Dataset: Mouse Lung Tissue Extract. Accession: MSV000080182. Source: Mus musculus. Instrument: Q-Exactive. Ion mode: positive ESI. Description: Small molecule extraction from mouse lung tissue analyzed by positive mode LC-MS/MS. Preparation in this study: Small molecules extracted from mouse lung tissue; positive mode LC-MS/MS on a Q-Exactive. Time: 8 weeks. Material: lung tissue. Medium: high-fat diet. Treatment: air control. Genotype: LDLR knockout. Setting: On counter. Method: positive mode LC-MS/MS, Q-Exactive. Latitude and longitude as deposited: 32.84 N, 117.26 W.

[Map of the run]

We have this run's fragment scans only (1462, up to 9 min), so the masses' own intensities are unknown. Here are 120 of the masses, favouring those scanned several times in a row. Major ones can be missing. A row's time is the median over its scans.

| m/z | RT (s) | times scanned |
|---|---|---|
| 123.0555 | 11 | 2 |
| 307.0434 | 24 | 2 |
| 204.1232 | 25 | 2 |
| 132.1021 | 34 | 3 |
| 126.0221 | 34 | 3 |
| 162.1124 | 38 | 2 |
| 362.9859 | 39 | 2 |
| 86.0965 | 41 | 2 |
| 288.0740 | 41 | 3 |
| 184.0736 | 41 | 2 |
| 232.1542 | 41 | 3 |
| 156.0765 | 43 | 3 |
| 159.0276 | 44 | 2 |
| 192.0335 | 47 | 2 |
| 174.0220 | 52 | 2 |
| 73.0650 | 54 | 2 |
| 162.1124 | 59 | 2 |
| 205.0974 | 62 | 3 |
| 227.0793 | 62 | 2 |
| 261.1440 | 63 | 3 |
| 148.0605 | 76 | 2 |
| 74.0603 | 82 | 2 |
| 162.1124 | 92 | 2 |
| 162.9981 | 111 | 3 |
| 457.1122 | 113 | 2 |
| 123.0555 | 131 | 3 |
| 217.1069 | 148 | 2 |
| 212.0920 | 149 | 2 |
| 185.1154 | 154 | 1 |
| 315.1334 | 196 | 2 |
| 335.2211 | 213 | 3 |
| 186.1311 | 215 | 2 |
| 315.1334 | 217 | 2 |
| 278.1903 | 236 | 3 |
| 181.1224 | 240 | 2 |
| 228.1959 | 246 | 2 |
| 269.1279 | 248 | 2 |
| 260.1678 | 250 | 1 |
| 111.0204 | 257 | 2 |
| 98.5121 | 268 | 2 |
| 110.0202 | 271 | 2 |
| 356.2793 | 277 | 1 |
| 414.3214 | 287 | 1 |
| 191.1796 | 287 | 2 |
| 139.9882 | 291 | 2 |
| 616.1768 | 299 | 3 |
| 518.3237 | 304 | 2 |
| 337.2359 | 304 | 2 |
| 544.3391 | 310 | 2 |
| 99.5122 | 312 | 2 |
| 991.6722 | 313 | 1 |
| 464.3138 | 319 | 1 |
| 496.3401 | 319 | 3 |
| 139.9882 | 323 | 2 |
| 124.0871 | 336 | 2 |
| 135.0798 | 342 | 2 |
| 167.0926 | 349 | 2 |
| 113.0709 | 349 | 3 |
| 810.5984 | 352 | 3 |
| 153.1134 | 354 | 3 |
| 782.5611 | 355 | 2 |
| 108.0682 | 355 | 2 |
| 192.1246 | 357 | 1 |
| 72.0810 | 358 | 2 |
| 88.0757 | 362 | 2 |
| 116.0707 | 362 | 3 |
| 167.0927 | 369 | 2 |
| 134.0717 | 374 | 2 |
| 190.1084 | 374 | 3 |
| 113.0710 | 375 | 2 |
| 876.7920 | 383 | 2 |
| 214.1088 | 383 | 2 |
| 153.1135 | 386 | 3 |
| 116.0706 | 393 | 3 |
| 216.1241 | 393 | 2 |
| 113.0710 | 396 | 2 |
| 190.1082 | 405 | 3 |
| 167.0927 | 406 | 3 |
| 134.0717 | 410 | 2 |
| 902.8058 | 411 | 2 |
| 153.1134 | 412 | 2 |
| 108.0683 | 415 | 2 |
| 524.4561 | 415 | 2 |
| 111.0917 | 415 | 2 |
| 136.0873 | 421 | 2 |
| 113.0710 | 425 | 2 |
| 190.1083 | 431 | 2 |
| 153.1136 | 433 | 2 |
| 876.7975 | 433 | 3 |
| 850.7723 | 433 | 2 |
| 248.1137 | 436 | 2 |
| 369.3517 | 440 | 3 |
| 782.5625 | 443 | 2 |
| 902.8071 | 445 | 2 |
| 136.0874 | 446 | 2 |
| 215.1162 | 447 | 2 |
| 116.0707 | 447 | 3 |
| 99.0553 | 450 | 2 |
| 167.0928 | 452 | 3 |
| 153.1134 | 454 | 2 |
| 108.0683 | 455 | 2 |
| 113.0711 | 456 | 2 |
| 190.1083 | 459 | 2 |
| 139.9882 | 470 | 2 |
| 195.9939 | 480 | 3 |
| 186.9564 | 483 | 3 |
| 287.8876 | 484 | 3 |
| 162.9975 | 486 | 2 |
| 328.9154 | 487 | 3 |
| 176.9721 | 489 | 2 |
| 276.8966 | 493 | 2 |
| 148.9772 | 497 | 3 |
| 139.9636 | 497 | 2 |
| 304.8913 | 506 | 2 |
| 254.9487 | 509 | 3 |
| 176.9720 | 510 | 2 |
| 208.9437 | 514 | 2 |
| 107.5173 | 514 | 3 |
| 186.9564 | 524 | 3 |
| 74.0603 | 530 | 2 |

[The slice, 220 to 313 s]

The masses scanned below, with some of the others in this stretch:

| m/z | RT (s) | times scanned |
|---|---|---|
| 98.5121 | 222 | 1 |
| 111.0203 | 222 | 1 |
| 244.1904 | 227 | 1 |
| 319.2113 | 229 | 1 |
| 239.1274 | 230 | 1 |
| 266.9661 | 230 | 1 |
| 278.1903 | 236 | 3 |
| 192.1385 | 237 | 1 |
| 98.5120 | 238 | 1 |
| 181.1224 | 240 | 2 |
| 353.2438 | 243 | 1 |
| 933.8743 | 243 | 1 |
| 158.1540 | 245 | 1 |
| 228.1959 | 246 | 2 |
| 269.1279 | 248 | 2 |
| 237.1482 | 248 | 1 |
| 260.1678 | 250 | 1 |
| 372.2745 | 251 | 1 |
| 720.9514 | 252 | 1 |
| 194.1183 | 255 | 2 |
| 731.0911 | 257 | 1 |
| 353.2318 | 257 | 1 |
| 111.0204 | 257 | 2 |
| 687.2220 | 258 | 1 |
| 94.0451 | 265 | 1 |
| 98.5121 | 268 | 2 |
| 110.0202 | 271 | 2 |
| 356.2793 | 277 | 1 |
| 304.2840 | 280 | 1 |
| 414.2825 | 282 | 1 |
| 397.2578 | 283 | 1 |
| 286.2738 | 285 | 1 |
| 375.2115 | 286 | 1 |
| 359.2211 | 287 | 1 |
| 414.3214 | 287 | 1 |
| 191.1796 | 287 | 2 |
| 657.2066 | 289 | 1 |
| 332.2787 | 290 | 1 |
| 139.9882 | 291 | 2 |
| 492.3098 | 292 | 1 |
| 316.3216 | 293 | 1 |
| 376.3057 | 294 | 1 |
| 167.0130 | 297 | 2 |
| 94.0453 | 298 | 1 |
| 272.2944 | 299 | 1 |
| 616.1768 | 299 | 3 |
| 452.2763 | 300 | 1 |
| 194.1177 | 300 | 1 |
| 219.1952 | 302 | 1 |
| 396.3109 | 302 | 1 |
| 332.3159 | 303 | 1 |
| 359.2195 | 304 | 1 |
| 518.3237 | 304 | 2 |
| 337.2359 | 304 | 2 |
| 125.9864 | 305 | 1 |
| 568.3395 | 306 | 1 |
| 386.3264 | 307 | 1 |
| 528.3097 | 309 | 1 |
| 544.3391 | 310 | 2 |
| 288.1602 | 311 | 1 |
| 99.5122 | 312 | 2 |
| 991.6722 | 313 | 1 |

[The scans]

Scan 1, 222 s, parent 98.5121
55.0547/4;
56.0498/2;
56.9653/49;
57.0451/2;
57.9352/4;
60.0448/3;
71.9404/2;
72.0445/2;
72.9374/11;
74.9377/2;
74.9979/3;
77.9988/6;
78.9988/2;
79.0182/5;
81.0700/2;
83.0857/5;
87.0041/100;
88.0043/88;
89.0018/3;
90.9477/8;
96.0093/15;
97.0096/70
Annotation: Formula: undetermined. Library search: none.

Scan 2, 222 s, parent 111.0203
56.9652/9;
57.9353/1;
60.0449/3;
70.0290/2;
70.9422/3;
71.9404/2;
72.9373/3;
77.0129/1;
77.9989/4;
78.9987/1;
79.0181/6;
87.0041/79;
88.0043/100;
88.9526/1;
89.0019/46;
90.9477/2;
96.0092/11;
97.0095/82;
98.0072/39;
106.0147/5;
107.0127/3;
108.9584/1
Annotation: Small ions: 96.0092 C4H2NO2+. Formula: undetermined. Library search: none.

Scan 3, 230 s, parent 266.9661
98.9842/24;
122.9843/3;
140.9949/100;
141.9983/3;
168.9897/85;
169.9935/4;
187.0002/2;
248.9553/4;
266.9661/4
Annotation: [M+H]+ of C3H8O10P2, probably 2,3-Bisphosphoglyceric acid, O=C(O)C(COP(=O)(O)O)OP(=O)(O)O. Class: Organic phosphonic acids and derivatives.
Possible structures for C3H8O10P2 [M+H]+ (probability): 2,3-Bisphosphoglyceric acid, O=C(O)C(COP(=O)(O)O)OP(=O)(O)O 77%; 1,3-Bisphosphoglyceric acid, O=C(OP(=O)(O)O)C(O)COP(=O)(O)O 9%; (1,2-dihydroxy-3-oxo-3-phosphonooxypropyl)phosphonic acid, O=C(OP(=O)(O)O)C(O)C(O)P(=O)(O)O 3%; other 11%
Peaks: 98.9842: H4O4P+; 140.9949: C2H6O5P+; 168.9897: C3H6O6P+; 248.9553: C3H7O9P2+; 266.9661: precursor

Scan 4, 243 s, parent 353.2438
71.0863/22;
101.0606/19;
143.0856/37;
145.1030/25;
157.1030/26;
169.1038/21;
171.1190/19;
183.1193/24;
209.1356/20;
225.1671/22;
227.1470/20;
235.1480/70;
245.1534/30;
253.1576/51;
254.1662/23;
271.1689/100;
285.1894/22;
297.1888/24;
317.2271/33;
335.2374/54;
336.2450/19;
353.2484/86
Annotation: Small ions: 143.0856 C11H11+, 101.0606 C5H9O2+, 71.0863 C5H11+. Formula: undetermined. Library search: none.

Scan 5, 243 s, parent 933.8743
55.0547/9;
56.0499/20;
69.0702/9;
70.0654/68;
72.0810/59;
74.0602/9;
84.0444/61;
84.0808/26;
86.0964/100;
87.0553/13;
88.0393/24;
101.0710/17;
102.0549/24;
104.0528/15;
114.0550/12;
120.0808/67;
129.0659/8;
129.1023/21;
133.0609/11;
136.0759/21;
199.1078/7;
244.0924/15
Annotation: Small ions: 120.0808 C8H10N+, 114.0550 C5H8NO2+, 102.0549 C4H8NO2+, 101.0710 C4H9N2O+, 88.0393 C3H6NO2+, 87.0553 C3H7N2O+, 86.0964 C5H12N+, 84.0808 C5H10N+, 84.0444 C4H6NO+, 74.0602 C3H8NO+, 72.0810 C4H10N+, 70.0654 C4H8N+, 69.0702 C5H9+, 56.0499 C3H6N+, 55.0547 C4H7+. Formula: undetermined. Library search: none.

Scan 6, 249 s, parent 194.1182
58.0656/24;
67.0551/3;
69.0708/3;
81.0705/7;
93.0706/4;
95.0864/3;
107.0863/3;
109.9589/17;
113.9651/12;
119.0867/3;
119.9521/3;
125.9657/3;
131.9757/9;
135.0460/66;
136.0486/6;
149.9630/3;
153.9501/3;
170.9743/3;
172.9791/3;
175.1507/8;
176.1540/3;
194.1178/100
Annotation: The ion is C11H16NO2+.

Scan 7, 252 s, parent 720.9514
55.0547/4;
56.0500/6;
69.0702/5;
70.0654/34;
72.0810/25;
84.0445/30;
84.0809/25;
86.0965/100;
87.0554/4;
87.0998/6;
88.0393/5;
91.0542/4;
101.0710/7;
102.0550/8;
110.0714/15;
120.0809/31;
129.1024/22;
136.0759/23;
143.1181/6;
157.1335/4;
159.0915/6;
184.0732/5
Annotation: Small ions: 159.0915 C10H11N2+, 120.0809 C8H10N+, 102.0550 C4H8NO2+, 101.0710 C4H9N2O+, 88.0393 C3H6NO2+, 86.0965 C5H12N+, 84.0809 C5H10N+, 84.0445 C4H6NO+, 72.0810 C4H10N+, 70.0654 C4H8N+, 69.0702 C5H9+, 56.0500 C3H6N+. Formula: undetermined. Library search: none.

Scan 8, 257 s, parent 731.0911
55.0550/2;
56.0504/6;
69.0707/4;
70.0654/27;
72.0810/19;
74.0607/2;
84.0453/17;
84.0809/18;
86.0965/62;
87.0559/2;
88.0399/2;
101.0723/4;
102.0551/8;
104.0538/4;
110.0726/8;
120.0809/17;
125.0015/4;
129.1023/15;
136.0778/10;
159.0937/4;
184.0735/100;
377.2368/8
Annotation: Small ions: 120.0809 C8H10N+, 102.0551 C4H8NO2+, 86.0965 C5H12N+, 84.0809 C5H10N+, 84.0453 C4H6NO+, 72.0810 C4H10N+, 70.0654 C4H8N+, 56.0504 C3H6N+. Formula: undetermined. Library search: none.

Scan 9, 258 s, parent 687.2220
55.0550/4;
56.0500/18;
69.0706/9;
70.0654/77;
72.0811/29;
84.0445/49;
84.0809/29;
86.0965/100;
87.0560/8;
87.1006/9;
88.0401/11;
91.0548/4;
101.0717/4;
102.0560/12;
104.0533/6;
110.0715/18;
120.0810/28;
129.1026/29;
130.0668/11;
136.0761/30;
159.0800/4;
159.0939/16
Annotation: Small ions: 120.0810 C8H10N+, 102.0560 C4H8NO2+, 88.0401 C3H6NO2+, 87.0560 C3H7N2O+, 86.0965 C5H12N+, 84.0809 C5H10N+, 84.0445 C4H6NO+, 72.0811 C4H10N+, 70.0654 C4H8N+, 69.0706 C5H9+, 56.0500 C3H6N+. Formula: undetermined. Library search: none.

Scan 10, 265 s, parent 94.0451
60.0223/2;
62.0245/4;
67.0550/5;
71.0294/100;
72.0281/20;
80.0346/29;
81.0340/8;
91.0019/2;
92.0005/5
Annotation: Formula: undetermined. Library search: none.

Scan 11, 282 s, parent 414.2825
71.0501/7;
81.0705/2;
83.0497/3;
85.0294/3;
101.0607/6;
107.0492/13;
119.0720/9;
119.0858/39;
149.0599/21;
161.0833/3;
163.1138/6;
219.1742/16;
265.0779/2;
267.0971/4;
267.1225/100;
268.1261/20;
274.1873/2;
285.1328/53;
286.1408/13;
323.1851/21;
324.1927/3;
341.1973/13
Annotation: Ion formula probably C22H40NO6+.
Peaks: 71.0501: C4H7O+; 101.0607: C5H9O2+; 107.0492: C7H7O+; 119.0858: C9H11+; 149.0599: C9H9O2+; 219.1742: C15H23O+; 285.1328: C14H21O6+; 286.1408: C14H22O6+•; 341.1973: C18H29O6+

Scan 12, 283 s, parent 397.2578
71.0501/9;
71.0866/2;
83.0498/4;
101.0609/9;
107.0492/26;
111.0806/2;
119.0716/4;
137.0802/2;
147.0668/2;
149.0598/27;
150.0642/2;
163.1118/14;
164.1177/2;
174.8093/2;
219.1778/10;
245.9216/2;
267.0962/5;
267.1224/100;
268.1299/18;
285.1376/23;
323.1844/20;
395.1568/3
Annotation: [M+H]+ of C22H36O6, probably CC(C)(C)c1cc(CCC(=O)OCC(CO)(CO)CO)cc(C(C)(C)C)c1O.
Possible structures for C22H36O6 [M+H]+ (probability): CC(C)(C)c1cc(CCC(=O)OCC(CO)(CO)CO)cc(C(C)(C)C)c1O 70%; CC(C)(C)c1cc(CCC(=O)C(O)C(CO)(CO)CO)cc(C(C)(C)C)c1O 3%; other 27%
Peaks: 71.0501: C4H7O+; 83.0498: C5H7O+; 101.0609: C5H9O2+; 107.0492: C7H7O+ hydroxybenzyl; 149.0598: C9H9O2+; 163.1118: C11H15O+; 267.1224: C14H19O5+; 268.1299: C14H20O5+•; 323.1844: C18H27O5+

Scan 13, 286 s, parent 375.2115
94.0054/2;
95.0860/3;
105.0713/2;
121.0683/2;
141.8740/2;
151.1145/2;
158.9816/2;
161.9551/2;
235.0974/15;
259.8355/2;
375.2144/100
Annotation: The ion is C20H32NaO5+. Class: Fatty Acyls. This scan alone may not settle the call.
Peaks: 95.0860: C7H11+; 235.0974: C13H15O4+; 375.2144: precursor

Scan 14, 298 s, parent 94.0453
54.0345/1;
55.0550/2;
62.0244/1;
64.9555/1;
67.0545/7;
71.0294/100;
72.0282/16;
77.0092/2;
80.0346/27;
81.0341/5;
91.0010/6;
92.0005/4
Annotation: Formula: undetermined. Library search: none.

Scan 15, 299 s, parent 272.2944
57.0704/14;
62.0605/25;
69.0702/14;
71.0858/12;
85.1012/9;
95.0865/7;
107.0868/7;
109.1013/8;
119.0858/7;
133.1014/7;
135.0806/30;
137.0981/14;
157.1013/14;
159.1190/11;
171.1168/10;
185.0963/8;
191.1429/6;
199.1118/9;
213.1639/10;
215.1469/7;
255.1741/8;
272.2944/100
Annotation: Ion formula probably C17H38NO+. This scan alone may not settle the call.

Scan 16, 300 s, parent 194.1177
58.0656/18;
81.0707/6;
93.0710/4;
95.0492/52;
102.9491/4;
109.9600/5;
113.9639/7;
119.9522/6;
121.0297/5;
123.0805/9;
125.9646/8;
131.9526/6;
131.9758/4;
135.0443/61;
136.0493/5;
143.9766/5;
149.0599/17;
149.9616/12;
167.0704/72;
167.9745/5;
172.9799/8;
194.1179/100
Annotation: Likely formula C11H15NO2 ([M+H]+, ion C11H16NO2+).
Peaks: 58.0656: C3H8N+; 81.0707: C6H9+; 93.0710: C7H9+; 95.0492: C6H7O+; 123.0805: C8H11O+; 135.0443: C8H7O2+; 149.0599: C9H9O2+; 194.1179: precursor

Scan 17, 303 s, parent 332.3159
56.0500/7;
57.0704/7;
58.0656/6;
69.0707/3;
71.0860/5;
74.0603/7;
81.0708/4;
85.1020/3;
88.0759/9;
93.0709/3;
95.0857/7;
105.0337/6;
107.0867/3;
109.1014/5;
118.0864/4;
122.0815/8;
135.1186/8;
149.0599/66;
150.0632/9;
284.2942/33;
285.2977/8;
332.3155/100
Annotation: Ion formula probably C19H42NO3+.

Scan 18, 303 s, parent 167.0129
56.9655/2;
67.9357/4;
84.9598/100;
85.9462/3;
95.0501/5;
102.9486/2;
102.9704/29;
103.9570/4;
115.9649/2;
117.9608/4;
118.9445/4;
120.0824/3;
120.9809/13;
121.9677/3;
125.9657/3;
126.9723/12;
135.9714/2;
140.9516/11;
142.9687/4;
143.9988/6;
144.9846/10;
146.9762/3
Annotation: Likely inorganic or metal-containing ion.

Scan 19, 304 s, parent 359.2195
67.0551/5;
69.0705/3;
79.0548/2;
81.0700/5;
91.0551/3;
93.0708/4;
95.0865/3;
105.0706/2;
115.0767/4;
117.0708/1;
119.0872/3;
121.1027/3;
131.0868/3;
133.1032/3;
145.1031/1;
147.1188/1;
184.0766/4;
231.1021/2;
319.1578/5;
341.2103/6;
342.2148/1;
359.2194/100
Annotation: Losses from the precursor: H2O to 341.2103. Small ions: 117.0708 C9H9+, 105.0706 C8H9+, 95.0865 C7H11+, 93.0708 C7H9+, 91.0551 C7H7+, 81.0700 C6H9+, 79.0548 C6H7+, 69.0705 C5H9+, 67.0551 C5H7+. Formula: undetermined. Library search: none.

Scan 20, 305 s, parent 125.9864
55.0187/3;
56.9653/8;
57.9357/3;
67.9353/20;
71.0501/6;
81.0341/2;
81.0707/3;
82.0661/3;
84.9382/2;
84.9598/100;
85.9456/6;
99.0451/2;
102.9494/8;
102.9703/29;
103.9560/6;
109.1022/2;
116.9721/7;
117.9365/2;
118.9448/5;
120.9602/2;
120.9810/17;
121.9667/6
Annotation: Likely inorganic or metal-containing ion.

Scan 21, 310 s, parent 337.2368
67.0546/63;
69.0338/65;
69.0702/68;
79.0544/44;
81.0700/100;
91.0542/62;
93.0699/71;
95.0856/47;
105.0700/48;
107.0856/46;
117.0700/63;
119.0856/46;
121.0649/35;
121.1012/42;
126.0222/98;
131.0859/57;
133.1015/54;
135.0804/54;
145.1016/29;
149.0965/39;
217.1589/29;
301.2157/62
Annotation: Likely formula C20H32O4 ([M+H]+, ion C20H33O4+).
Peaks: 67.0546: C5H7+; 69.0338: C4H5O+; 69.0702: C5H9+; 79.0544: C6H7+; 81.0700: C6H9+; 91.0542: C7H7+; 93.0699: C7H9+; 95.0856: C7H11+; 105.0700: C8H9+; 107.0856: C8H11+; 117.0700: C9H9+; 119.0856: C9H11+; 121.0649: C8H9O+; 121.1012: C9H13+; 131.0859: C10H11+; 133.1015: C10H13+; 135.0804: C9H11O+; 145.1016: C11H13+; 149.0965: C10H13O+; 217.1589: C15H21O+; 301.2157: C20H29O2+

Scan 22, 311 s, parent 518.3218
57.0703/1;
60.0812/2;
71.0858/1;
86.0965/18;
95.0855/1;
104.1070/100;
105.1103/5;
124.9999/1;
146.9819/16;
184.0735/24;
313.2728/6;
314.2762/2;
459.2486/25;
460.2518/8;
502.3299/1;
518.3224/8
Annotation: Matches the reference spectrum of LPC 16:0: C24H50NO7P, ion [M+Na]+. Class: lysophosphatidylcholine.
Peaks: 57.0703: C4H9+; 60.0812: C3H10N+; 71.0858: C5H11+; 86.0965: C5H12N+; 95.0855: C7H11+; 104.1070: C5H14NO+; 146.9819: C2H5NaO4P+; 313.2728: C19H37O3+; 459.2486: C21H41NaO7P+; 518.3224: precursor

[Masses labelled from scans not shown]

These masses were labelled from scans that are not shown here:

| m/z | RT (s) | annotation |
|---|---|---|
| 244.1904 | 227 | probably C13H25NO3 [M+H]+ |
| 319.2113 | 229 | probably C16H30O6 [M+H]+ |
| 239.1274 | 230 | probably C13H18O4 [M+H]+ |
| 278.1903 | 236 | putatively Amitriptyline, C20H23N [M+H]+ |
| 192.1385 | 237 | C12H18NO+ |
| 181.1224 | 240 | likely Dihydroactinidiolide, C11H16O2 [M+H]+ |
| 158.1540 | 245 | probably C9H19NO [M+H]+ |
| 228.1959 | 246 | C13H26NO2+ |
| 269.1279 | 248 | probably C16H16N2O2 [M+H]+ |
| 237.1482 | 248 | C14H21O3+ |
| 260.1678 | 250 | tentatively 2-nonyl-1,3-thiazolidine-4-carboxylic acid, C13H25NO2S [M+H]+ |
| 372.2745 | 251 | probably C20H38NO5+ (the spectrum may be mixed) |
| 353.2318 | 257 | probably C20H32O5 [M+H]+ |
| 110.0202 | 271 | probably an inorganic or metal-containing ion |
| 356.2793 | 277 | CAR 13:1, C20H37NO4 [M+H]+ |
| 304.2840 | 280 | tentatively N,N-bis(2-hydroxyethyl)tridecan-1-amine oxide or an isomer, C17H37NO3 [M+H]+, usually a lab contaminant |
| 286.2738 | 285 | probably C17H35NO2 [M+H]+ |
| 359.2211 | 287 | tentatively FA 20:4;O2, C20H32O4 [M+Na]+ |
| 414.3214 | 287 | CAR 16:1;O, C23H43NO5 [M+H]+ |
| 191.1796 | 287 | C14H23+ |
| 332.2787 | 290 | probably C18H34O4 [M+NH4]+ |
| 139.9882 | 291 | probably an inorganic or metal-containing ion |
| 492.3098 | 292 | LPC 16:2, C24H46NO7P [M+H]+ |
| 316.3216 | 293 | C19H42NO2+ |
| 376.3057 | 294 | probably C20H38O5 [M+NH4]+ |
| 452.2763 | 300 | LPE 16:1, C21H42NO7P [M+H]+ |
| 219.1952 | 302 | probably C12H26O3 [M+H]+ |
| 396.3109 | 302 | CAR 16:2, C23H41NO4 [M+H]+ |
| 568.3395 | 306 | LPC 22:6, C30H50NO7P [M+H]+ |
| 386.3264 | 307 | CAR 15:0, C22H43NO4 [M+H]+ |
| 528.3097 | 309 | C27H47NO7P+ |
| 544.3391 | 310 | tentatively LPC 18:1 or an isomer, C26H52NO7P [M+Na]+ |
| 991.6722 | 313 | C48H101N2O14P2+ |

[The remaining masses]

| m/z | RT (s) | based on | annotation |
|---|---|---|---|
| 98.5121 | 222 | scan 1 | unknown |
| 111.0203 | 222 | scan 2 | unknown |
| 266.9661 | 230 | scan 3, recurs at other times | likely 2,3-Bisphosphoglyceric acid, C3H8O10P2 [M+H]+ (perhaps background, or a peak's tail) |
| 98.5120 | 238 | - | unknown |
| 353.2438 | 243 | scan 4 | unknown |
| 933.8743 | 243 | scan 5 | unknown |
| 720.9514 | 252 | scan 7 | unknown |
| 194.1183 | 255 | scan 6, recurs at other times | probably C11H16NO2+ (perhaps background, or a peak's tail) |
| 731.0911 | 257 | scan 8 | unknown |
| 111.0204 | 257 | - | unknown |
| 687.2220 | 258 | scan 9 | unknown |
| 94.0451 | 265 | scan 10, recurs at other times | unknown (perhaps background, or a peak's tail) |
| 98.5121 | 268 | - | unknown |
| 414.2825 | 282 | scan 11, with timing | probably [M+NH4]+ of the molecule that gives 397.2578 (C22H36O6), usually a lab contaminant |
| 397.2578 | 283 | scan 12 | likely CC(C)(C)c1cc(CCC(=O)OCC(CO)(CO)CO)cc(C(C)(C)C)c1O, C22H36O6 [M+H]+, usually a lab contaminant |
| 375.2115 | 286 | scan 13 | probably C20H32NaO5+ |
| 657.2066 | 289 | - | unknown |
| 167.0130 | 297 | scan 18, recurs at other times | probably an inorganic or metal-containing ion (perhaps background, or a peak's tail) |
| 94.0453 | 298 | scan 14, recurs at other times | unknown (perhaps background, or a peak's tail) |
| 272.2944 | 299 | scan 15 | tentatively C17H38NO+ |
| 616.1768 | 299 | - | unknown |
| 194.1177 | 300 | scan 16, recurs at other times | probably C11H15NO2 [M+H]+ (perhaps background, or a peak's tail) |
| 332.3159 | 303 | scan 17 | tentatively C19H42NO3+ |
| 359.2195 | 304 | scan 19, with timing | probably [M+Na]+ of the molecule that gives 337.2359 (C20H32O4) |
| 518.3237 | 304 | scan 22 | putatively LPC 16:0, C24H50NO7P [M+Na]+ |
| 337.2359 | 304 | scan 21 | probably C20H32O4 [M+H]+ |
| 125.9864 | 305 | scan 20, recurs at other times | probably an inorganic or metal-containing ion (perhaps background, or a peak's tail) |
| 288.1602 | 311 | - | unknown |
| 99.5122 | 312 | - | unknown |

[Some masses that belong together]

- At 283 s, 2 masses probably come from one molecule, likely CC(C)(C)c1cc(CCC(=O)OCC(CO)(CO)CO)cc(C(C)(C)C)c1O (C22H36O6), usually a lab contaminant: 397.2578 [M+H]+ and 414.2825 [M+NH4]+.
- At 304 s, 2 masses probably come from one molecule, C20H32O4: 337.2359 [M+H]+ and 359.2195 [M+Na]+.